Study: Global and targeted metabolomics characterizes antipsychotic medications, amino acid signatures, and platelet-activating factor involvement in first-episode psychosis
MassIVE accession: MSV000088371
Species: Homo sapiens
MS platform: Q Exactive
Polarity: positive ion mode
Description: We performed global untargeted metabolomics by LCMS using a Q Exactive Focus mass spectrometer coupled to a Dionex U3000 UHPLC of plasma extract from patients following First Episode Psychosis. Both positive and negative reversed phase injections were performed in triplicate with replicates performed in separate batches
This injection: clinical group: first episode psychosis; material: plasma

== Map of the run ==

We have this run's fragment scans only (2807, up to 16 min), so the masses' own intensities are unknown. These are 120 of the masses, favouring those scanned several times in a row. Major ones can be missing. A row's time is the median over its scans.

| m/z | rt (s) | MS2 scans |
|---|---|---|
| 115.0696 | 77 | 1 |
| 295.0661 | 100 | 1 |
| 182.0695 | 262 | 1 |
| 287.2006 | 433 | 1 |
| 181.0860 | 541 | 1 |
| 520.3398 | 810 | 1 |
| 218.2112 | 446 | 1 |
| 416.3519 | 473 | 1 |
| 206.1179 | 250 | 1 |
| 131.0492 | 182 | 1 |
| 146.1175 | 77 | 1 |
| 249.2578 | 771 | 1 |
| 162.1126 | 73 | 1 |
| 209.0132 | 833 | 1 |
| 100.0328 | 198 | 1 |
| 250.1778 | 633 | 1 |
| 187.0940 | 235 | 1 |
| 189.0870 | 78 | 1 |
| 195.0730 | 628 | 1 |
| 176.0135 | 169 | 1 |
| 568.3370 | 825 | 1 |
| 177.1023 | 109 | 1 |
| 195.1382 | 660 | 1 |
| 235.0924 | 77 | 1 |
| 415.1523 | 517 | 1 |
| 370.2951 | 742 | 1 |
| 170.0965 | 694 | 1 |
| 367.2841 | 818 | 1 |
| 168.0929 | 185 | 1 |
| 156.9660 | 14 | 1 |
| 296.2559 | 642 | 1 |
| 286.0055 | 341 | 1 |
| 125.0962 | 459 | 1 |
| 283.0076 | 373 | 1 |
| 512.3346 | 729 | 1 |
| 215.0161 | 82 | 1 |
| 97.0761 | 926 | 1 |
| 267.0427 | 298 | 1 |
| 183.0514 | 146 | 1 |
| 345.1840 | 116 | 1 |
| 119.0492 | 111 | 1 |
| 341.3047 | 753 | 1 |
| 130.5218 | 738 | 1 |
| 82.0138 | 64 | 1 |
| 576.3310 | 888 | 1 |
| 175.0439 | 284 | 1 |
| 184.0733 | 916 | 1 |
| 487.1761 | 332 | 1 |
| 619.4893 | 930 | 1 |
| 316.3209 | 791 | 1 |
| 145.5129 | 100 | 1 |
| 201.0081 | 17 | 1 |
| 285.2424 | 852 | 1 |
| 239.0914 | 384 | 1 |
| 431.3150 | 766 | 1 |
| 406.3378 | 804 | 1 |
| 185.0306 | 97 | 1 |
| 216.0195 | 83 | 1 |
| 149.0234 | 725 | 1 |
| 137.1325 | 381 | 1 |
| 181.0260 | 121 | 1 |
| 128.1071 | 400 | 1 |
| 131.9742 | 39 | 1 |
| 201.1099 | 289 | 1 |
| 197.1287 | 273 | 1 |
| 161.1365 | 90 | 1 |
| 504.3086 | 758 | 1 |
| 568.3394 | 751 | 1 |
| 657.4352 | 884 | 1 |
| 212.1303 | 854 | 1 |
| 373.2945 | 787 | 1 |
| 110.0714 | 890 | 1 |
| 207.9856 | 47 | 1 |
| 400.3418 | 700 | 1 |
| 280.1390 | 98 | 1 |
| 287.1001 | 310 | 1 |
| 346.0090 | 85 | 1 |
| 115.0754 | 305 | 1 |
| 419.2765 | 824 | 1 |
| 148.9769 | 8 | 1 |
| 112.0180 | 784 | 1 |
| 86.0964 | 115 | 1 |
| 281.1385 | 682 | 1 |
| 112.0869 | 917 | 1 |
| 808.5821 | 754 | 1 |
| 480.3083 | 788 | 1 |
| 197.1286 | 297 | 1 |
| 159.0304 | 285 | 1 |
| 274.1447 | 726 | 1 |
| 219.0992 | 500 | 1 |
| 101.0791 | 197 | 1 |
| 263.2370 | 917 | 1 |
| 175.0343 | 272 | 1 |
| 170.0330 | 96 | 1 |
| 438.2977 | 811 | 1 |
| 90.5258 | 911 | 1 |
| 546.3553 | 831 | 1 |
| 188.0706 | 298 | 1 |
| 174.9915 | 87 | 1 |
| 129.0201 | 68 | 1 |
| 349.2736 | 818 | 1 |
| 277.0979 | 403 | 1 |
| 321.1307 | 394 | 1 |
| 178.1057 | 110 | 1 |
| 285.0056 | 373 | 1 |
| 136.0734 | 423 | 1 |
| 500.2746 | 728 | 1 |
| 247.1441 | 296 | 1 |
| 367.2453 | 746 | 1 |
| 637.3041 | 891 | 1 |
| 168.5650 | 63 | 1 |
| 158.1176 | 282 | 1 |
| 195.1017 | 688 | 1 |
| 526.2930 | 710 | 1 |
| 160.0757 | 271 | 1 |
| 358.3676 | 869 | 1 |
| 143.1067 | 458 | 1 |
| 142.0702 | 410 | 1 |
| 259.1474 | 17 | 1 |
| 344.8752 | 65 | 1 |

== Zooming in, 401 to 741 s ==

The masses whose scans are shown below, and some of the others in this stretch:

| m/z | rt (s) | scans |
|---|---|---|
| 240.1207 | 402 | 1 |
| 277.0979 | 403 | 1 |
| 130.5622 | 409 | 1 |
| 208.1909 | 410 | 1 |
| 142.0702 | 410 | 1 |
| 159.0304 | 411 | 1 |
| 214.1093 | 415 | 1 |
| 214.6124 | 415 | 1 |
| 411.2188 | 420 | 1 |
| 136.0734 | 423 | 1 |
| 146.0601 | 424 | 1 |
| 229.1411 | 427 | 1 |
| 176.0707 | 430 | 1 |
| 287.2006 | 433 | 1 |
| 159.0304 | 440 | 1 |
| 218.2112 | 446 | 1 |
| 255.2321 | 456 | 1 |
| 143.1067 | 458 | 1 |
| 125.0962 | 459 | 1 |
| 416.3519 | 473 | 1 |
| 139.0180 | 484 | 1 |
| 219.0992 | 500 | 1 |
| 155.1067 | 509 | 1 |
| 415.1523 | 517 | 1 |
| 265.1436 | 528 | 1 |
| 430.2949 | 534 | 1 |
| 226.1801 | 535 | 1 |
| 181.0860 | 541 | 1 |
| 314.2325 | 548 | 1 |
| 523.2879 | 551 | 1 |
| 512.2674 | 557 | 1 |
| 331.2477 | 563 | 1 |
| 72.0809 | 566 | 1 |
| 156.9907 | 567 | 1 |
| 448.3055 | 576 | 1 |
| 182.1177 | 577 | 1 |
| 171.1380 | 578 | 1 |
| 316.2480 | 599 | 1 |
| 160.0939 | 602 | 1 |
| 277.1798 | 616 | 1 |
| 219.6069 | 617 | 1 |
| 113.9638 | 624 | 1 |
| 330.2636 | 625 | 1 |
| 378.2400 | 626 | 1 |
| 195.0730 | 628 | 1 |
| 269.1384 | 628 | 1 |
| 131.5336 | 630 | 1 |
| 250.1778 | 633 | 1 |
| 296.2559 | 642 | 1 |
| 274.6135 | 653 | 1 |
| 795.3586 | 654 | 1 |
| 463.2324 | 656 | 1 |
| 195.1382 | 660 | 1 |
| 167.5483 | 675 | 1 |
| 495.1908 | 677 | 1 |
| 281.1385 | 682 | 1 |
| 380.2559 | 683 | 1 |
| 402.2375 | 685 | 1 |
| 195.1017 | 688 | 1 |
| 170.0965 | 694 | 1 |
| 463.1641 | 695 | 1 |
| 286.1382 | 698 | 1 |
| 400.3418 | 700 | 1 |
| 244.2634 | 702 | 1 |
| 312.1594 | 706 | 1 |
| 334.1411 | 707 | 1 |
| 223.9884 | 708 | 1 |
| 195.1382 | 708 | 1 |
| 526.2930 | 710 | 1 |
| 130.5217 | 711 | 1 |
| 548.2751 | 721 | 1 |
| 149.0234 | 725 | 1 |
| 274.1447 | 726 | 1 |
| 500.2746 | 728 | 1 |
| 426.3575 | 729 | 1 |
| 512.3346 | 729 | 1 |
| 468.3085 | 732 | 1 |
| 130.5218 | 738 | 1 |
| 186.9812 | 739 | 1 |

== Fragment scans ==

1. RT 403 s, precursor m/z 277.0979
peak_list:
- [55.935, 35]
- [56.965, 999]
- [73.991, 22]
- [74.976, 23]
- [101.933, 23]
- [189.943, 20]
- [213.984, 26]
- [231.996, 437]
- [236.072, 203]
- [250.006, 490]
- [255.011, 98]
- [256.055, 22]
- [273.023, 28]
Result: Likely calcium adduct ion: CaC14H18N2Na+.

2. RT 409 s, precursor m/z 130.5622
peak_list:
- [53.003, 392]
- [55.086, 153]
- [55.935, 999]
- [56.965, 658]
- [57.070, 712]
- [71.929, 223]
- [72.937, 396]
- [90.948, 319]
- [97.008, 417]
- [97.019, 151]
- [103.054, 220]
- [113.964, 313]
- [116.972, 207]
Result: Reads as inorganic or metal-containing ion.

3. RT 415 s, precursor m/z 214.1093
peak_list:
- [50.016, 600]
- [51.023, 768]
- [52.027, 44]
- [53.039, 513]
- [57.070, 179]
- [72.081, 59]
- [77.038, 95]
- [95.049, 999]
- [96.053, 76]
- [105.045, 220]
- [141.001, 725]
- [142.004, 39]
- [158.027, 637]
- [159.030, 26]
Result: Fragments with one fitting formula: 105.045 C6H5N2+, 95.049 C6H7O+, 77.038 C6H5+, 72.081 C4H10N+, 57.070 C4H9+, 53.039 C4H5+, 51.023 C4H3+.

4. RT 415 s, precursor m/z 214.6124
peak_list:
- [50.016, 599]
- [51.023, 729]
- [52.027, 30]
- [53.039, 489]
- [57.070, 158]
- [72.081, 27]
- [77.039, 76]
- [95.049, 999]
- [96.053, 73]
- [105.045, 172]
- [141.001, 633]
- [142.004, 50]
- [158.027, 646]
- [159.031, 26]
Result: Unassigned.

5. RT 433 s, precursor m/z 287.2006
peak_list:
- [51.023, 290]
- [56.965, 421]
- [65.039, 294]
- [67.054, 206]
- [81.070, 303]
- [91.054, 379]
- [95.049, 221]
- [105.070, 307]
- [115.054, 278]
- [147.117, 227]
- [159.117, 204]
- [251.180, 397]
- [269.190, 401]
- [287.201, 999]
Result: Ion formula C19H27O2+; adduct and structure open.
Peaks: 287.201 = precursor; 269.190 = C19H25O+ (H2O lost); 251.180 = C19H23+ (2 H2O lost); 159.117 = C12H15+ (C7H12O2 lost); 147.117 = C11H15+ (C8H12O2 lost); 115.054 = C9H7+ (C10H20O2 lost); 105.070 = C8H9+ (C11H18O2 lost); 95.049 = C6H7O+ (C13H20O lost); 91.054 = C7H7+ (C12H20O2 lost); 81.070 = C6H9+; 67.054 = C5H7+; 65.039 = C5H5+; 51.023 = C4H3+
Chance of each structure for C19H26O2 [M+H]+: CC12CCC3C(CC=C4CCCCC43C)C1CC(=O)C2=O 37%; CC12CCC3C(CCC4CC=CCC43C)C1C1OC1C2=O 6%; CC12CCC3C(CCC4=CCCCC43C)C1C(=O)C(=O)C2 4%; something else 53%

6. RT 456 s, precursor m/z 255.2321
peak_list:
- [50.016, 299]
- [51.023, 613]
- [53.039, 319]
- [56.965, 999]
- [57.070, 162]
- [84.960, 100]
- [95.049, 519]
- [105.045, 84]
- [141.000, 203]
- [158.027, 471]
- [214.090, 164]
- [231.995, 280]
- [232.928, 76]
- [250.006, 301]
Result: Ion formula C16H31O2+; adduct and structure open. This scan alone may not settle the call. Much of the strong signal is not assigned to this ion.

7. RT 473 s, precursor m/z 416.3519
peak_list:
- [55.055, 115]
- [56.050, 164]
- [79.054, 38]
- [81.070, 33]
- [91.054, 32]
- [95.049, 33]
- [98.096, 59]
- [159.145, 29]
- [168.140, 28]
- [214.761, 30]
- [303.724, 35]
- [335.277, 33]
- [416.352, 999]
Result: Tentatively Hupehenine, CC1CCC2C(C)C3CCC4C(CC5C4CC(O)C4CC(O)CCC45C)C3CN2C1 or a related isomer (C27H45NO2, [M+H]+).
Peaks: 416.352 = precursor; 98.096 = C6H12N+; 95.049 = C6H7O+; 91.054 = C7H7+; 81.070 = C6H9+; 79.054 = C6H7+; 56.050 = C3H6N+; 55.055 = C4H7+
Chance of each structure for C27H45NO2 [M+H]+: Hupehenine, CC1CCC2C(C)C3CCC4C(CC5C4CC(O)C4CC(O)CCC45C)C3CN2C1 33%; CC1CCC2C(C)C3CCC4C(CC5C4CCC4(O)CC(O)CCC54C)C3CN2C1 12%; Teinemine, CC1CCC(C(C)C2C(O)CC3C4CC=C5CC(O)CCC5(C)C4CCC32C)NC1 8%; something else 47%

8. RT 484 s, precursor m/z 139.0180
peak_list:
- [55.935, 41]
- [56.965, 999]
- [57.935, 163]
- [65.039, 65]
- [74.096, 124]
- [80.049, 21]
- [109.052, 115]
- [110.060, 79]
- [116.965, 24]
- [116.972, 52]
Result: Reads as inorganic or metal-containing ion. This scan alone may not settle the call.

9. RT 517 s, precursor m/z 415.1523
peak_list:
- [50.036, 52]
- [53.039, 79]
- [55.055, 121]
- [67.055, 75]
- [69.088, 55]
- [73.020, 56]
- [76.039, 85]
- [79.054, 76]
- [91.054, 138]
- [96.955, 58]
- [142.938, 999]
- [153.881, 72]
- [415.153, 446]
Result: Fragments with one fitting formula: 91.054 C7H7+, 79.054 C6H7+, 76.039 C2H6NO2+, 67.055 C5H7+, 55.055 C4H7+, 53.039 C4H5+.

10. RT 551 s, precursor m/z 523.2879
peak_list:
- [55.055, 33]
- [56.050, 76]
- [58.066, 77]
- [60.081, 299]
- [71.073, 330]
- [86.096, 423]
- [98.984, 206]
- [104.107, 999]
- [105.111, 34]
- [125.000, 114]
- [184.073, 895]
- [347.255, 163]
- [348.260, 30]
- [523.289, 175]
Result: Losses from the precursor: C6H8O6 to 347.255. Fragments with one fitting formula: 104.107 C5H14NO+, 86.096 C5H12N+, 60.081 C3H10N+, 58.066 C3H8N+, 56.050 C3H6N+. Commonly read as 104.107 (choline), though other structures fit.

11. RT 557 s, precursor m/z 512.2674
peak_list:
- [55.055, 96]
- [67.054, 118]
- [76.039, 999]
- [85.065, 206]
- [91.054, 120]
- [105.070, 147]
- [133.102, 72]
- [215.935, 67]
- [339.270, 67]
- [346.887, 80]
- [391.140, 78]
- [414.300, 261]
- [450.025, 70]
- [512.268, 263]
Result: Tentative composition C26H42NO7S+. Class: Steroids and steroid derivatives.
Peaks: 512.268 = precursor; 414.300 = C26H40NO3+ (H2O4S lost); 339.270 = C24H35O+ (C2H7NO6S lost); 133.102 = C10H13+; 105.070 = C8H9+; 91.054 = C7H7+; 85.065 = C5H9O+; 76.039 = C2H6NO2+; 67.054 = C5H7+; 55.055 = C4H7+

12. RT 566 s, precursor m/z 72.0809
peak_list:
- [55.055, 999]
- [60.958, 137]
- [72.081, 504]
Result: Ion formula C4H10N+; adduct and structure open.
Peaks: 72.081 = precursor; 55.055 = C4H7+ (NH3 lost)

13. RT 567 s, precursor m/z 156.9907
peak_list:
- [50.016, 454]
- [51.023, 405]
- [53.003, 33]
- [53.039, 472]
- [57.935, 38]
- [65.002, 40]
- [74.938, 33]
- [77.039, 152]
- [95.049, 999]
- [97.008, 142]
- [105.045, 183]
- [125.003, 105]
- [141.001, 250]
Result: No confident match or formula.

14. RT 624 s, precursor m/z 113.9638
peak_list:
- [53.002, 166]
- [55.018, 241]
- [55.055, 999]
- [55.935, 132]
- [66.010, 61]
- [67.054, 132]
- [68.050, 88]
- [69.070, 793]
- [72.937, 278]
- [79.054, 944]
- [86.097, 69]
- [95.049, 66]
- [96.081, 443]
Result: Likely iron adduct ion: FeC2H4NO+.

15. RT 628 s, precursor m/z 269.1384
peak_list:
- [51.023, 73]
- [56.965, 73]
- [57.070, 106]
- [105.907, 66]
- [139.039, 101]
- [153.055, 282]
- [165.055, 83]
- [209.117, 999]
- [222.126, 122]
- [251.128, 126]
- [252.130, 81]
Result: [M+H]+ of C14H20O5; best candidate, uncertain: CCCCCc1oc(CCC(=O)O)c(C(=O)O)c1C.
Peaks: 251.128 = C14H19O4+ (H2O lost); 222.126 = C13H18O3+•; 209.117 = C12H17O3+ (C2H4O2 lost); 165.055 = C9H9O3+ (C5H12O2 lost); 153.055 = C8H9O3+ (C6H12O2 lost); 139.039 = C7H7O3+ (C7H14O2 lost); 57.070 = C4H9+; 51.023 = C4H3+
Chance of each structure for C14H20O5 [M+H]+: CCCCCc1oc(CCC(=O)O)c(C(=O)O)c1C 60%; something else 40%

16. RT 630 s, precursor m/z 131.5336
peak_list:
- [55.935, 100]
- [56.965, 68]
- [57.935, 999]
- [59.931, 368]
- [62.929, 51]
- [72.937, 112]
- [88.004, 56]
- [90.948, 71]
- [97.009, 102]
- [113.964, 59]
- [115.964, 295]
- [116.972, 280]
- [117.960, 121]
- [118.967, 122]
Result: Reads as inorganic or metal-containing ion.

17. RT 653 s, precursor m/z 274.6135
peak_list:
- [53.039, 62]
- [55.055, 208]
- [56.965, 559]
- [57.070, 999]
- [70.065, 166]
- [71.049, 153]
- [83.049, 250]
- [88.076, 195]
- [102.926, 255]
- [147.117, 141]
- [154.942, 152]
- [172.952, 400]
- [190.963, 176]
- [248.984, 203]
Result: Fragments with one fitting formula: 71.049 C4H7O+, 70.065 C4H8N+, 57.070 C4H9+, 55.055 C4H7+, 53.039 C4H5+. Commonly read as 70.065 (proline immonium), though other structures fit.

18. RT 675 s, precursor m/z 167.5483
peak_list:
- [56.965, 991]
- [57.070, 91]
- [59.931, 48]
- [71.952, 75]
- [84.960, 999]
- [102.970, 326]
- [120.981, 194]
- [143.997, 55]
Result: Reads as inorganic or metal-containing ion.

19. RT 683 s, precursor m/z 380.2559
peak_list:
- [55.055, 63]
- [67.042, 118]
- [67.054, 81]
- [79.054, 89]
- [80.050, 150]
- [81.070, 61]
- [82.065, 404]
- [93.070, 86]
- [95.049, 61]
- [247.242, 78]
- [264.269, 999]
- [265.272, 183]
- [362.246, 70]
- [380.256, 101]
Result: Tentative: SPBP 18:1;O2 (C18H38NO5P, [M+H]+). Belongs to sphingoid base phosphate.
Peaks: 380.256 = precursor; 362.246 = C18H37NO4P+ (H2O lost); 93.070 = C7H9+; 82.065 = C5H8N+; 81.070 = C6H9+; 79.054 = C6H7+; 67.054 = C5H7+

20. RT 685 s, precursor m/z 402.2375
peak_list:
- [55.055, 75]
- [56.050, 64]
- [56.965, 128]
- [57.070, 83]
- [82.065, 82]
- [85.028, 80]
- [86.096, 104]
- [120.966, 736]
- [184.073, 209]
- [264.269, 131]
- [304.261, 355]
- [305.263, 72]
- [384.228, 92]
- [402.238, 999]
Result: Appears at about the same time as scan 19, and together they fit one molecule, C18H38NO5P, as [M+H]+ there and [M+Na]+ here. That would make the ion C18H38NNaO5P+.
Peaks: 402.238 = precursor; 384.228 = C18H36NNaO4P+ (H2O lost); 304.261 = C18H35NNaO+ (H3PO4 lost); 86.096 = C5H12N+; 85.028 = C4H5O2+; 82.065 = C5H8N+; 57.070 = C4H9+; 56.050 = C3H6N+; 55.055 = C4H7+

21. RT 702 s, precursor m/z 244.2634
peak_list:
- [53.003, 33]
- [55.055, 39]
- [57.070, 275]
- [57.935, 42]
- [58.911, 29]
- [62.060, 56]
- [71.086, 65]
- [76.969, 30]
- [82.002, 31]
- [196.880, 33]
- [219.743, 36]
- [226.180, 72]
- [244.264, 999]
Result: Likely formula C15H33NO ([M+H]+, ion C15H34NO+).
Peaks: 244.264 = precursor; 71.086 = C5H11+ (C10H23NO lost); 62.060 = C2H8NO+ (C13H26 lost); 57.070 = C4H9+ (C11H25NO lost); 55.055 = C4H7+
Chance of each structure for C15H33NO [M+H]+: laurixamine, CCCCCCCCCCCCOCCCN 7%; 2-tridecoxyethanamine, CCCCCCCCCCCCCOCCN 5%; 2-(tridecan-2-ylamino)ethanol, CCCCCCCCCCCC(C)NCCO 5%; something else 83%

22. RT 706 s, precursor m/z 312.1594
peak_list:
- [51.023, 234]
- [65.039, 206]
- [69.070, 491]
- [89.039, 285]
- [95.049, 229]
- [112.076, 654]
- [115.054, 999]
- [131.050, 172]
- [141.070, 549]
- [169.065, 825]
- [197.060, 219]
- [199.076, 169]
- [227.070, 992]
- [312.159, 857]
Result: [M+H]+ of C19H21NO3; best candidate, uncertain: Piperettine, O=C(C=CC=CC=Cc1ccc2c(c1)OCO2)N1CCCCC1.
Peaks: 312.159 = precursor; 227.070 = C14H11O3+ (C5H11N lost); 199.076 = C13H11O2+ (C6H11NO lost); 197.060 = C13H9O2+ (C6H13NO lost); 169.065 = C12H9O+ (C7H13NO2 lost); 141.070 = C11H9+ (C8H13NO3 lost); 131.050 = C9H7O+ (C10H15NO2 lost); 115.054 = C9H7+ (C10H15NO3 lost); 112.076 = C6H10NO+; 95.049 = C6H7O+; 89.039 = C7H5+; 69.070 = C5H9+; 65.039 = C5H5+; 51.023 = C4H3+
Chance of each structure for C19H21NO3 [M+H]+: Piperettine, O=C(C=CC=CC=Cc1ccc2c(c1)OCO2)N1CCCCC1 63%; something else 37%

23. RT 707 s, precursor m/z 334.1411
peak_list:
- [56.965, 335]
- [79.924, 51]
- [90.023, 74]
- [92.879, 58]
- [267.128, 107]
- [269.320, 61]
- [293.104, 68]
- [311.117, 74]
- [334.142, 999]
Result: Comes out with scan 22, and together they fit one molecule, C19H21NO3, as [M+H]+ there and [M+Na]+ here. That would make the ion C19H21NNaO3+.

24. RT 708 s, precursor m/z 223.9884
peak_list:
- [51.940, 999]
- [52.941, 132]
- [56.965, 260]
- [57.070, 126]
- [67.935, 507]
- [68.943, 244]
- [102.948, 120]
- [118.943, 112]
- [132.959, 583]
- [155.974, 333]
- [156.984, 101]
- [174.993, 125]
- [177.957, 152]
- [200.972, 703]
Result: Reads as inorganic or metal-containing ion.

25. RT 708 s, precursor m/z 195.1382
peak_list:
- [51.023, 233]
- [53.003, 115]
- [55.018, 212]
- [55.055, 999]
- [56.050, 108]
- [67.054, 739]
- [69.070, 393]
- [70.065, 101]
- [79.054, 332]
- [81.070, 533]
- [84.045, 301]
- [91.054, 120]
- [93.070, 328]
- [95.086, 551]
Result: Fragments with one fitting formula: 95.086 C7H11+, 93.070 C7H9+, 91.054 C7H7+, 81.070 C6H9+, 79.054 C6H7+, 69.070 C5H9+, 67.054 C5H7+, 55.055 C4H7+, 55.018 C3H3O+, 51.023 C4H3+.

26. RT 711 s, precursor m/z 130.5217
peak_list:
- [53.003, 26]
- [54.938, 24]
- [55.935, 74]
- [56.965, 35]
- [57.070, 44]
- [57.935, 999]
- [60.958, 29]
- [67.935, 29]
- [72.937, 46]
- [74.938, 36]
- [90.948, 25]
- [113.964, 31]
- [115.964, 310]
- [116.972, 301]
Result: Reads as inorganic or metal-containing ion.

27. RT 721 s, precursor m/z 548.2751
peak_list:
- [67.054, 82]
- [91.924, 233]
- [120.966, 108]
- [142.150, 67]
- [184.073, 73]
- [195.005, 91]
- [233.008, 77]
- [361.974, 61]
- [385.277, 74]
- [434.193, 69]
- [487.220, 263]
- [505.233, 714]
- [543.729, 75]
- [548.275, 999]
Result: Probably LPE 22:6, C27H44NO7P, as [M+Na]+. This scan alone may not settle the call.
Peaks: 548.275 = precursor; 505.233 = C25H39NaO7P+ (C2H5N lost); 67.054 = C5H7+

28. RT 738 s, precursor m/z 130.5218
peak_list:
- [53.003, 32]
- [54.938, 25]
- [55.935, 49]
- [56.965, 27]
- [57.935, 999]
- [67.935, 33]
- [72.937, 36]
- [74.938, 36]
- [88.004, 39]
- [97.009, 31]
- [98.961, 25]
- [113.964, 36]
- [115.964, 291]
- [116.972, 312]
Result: Reads as inorganic or metal-containing ion.

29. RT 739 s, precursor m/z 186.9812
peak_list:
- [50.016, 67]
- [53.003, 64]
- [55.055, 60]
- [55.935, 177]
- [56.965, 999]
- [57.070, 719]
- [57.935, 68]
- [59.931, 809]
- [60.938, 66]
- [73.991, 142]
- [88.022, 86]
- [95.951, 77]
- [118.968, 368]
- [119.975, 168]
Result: Reads as inorganic or metal-containing ion.

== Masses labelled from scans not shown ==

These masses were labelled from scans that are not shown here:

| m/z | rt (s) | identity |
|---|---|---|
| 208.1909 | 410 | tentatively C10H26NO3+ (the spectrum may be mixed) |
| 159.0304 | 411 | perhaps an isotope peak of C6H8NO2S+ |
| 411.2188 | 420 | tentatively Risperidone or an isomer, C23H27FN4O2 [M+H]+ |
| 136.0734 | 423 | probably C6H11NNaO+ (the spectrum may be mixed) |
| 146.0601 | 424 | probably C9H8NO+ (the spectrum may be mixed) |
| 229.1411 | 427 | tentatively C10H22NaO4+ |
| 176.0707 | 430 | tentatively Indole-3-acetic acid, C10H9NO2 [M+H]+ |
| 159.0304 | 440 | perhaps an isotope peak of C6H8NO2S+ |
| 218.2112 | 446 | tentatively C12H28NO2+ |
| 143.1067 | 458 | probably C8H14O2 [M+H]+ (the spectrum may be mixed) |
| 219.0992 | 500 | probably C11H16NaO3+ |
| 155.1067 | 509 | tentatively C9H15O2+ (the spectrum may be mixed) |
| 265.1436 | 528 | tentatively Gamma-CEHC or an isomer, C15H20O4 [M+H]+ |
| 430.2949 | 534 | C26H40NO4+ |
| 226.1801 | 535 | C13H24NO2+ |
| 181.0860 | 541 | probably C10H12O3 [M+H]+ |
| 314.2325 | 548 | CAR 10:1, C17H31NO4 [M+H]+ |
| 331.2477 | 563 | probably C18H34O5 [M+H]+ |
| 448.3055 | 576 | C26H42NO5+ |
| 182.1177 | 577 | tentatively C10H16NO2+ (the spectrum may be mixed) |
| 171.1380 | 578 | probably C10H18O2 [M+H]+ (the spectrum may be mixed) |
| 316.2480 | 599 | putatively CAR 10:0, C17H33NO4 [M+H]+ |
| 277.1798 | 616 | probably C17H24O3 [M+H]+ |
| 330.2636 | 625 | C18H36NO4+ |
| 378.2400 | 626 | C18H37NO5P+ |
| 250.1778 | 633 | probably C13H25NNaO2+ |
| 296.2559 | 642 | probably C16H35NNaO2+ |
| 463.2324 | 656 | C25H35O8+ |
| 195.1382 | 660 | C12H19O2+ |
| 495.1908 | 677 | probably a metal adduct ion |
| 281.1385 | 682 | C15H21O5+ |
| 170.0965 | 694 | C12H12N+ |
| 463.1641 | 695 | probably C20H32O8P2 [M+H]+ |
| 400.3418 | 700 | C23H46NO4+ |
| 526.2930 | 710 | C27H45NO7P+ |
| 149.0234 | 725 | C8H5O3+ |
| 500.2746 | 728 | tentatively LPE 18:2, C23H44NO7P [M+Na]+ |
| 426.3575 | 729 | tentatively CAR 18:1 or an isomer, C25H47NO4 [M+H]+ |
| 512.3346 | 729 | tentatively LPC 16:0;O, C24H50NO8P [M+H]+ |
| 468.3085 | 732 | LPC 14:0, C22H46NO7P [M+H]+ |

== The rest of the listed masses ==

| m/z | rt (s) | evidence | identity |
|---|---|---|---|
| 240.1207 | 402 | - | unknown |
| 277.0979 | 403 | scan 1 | probably a calcium adduct ion |
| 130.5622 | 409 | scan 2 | probably an inorganic or metal-containing ion |
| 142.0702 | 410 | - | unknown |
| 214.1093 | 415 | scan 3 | unknown |
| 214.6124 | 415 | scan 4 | unknown |
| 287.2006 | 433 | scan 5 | C19H27O2+ |
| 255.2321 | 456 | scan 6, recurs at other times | probably C16H31O2+ (the spectrum may be mixed) (perhaps background, or a peak's tail) |
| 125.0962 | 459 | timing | probably [M+H-H2O]+ of the molecule that gives 143.1067 (C8H14O2) |
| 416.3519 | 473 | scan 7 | tentatively Hupehenine or an isomer, C27H45NO2 [M+H]+ |
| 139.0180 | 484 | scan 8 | probably an inorganic or metal-containing ion |
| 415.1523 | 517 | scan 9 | unknown |
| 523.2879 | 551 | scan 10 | unknown |
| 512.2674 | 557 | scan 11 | tentatively C26H42NO7S+ |
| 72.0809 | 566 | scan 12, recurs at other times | C4H10N+ (perhaps background, or a peak's tail) |
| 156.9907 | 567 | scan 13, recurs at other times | unknown (perhaps background, or a peak's tail) |
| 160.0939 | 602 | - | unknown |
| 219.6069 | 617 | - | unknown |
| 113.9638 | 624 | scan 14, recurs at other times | probably an iron adduct ion (perhaps background, or a peak's tail) |
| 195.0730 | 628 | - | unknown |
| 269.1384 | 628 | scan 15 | tentatively CCCCCc1oc(CCC(=O)O)c(C(=O)O)c1C, C14H20O5 [M+H]+ |
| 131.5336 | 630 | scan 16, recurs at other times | probably an inorganic or metal-containing ion (perhaps background, or a peak's tail) |
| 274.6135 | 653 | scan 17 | unknown |
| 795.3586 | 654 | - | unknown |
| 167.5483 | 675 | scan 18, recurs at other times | probably an inorganic or metal-containing ion (perhaps background, or a peak's tail) |
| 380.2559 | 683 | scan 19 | tentatively SPBP 18:1;O2 or an isomer, C18H38NO5P [M+H]+ |
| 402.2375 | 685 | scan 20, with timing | probably [M+Na]+ of the molecule that gives 380.2559 (tentatively SPBP 18:1;O2 or an isomer) |
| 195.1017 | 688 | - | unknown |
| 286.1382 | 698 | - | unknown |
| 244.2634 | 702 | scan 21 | probably C15H33NO [M+H]+ |
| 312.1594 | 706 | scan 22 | tentatively Piperettine, C19H21NO3 [M+H]+ |
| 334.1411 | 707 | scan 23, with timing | probably [M+Na]+ of the molecule that gives 312.1594 (tentatively Piperettine) |
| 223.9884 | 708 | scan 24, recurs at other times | probably an inorganic or metal-containing ion (perhaps background, or a peak's tail) |
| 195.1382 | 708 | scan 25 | unknown |
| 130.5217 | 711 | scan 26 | probably an inorganic or metal-containing ion |
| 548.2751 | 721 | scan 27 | likely LPE 22:6, C27H44NO7P [M+Na]+ |
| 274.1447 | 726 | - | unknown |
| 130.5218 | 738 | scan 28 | probably an inorganic or metal-containing ion |
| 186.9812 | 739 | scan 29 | probably an inorganic or metal-containing ion |

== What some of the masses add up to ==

- At 458 s, 2 masses probably come from one molecule, C8H14O2: 143.1067 [M+H]+ and 125.0962 [M+H-H2O]+.
- At 683 s, 2 masses probably come from one molecule, tentatively SPBP 18:1;O2 or an isomer (C18H38NO5P): 380.2559 [M+H]+ and 402.2375 [M+Na]+.
- At 706 s, 2 masses probably come from one molecule, tentatively Piperettine (C19H21NO3): 312.1594 [M+H]+ and 334.1411 [M+Na]+.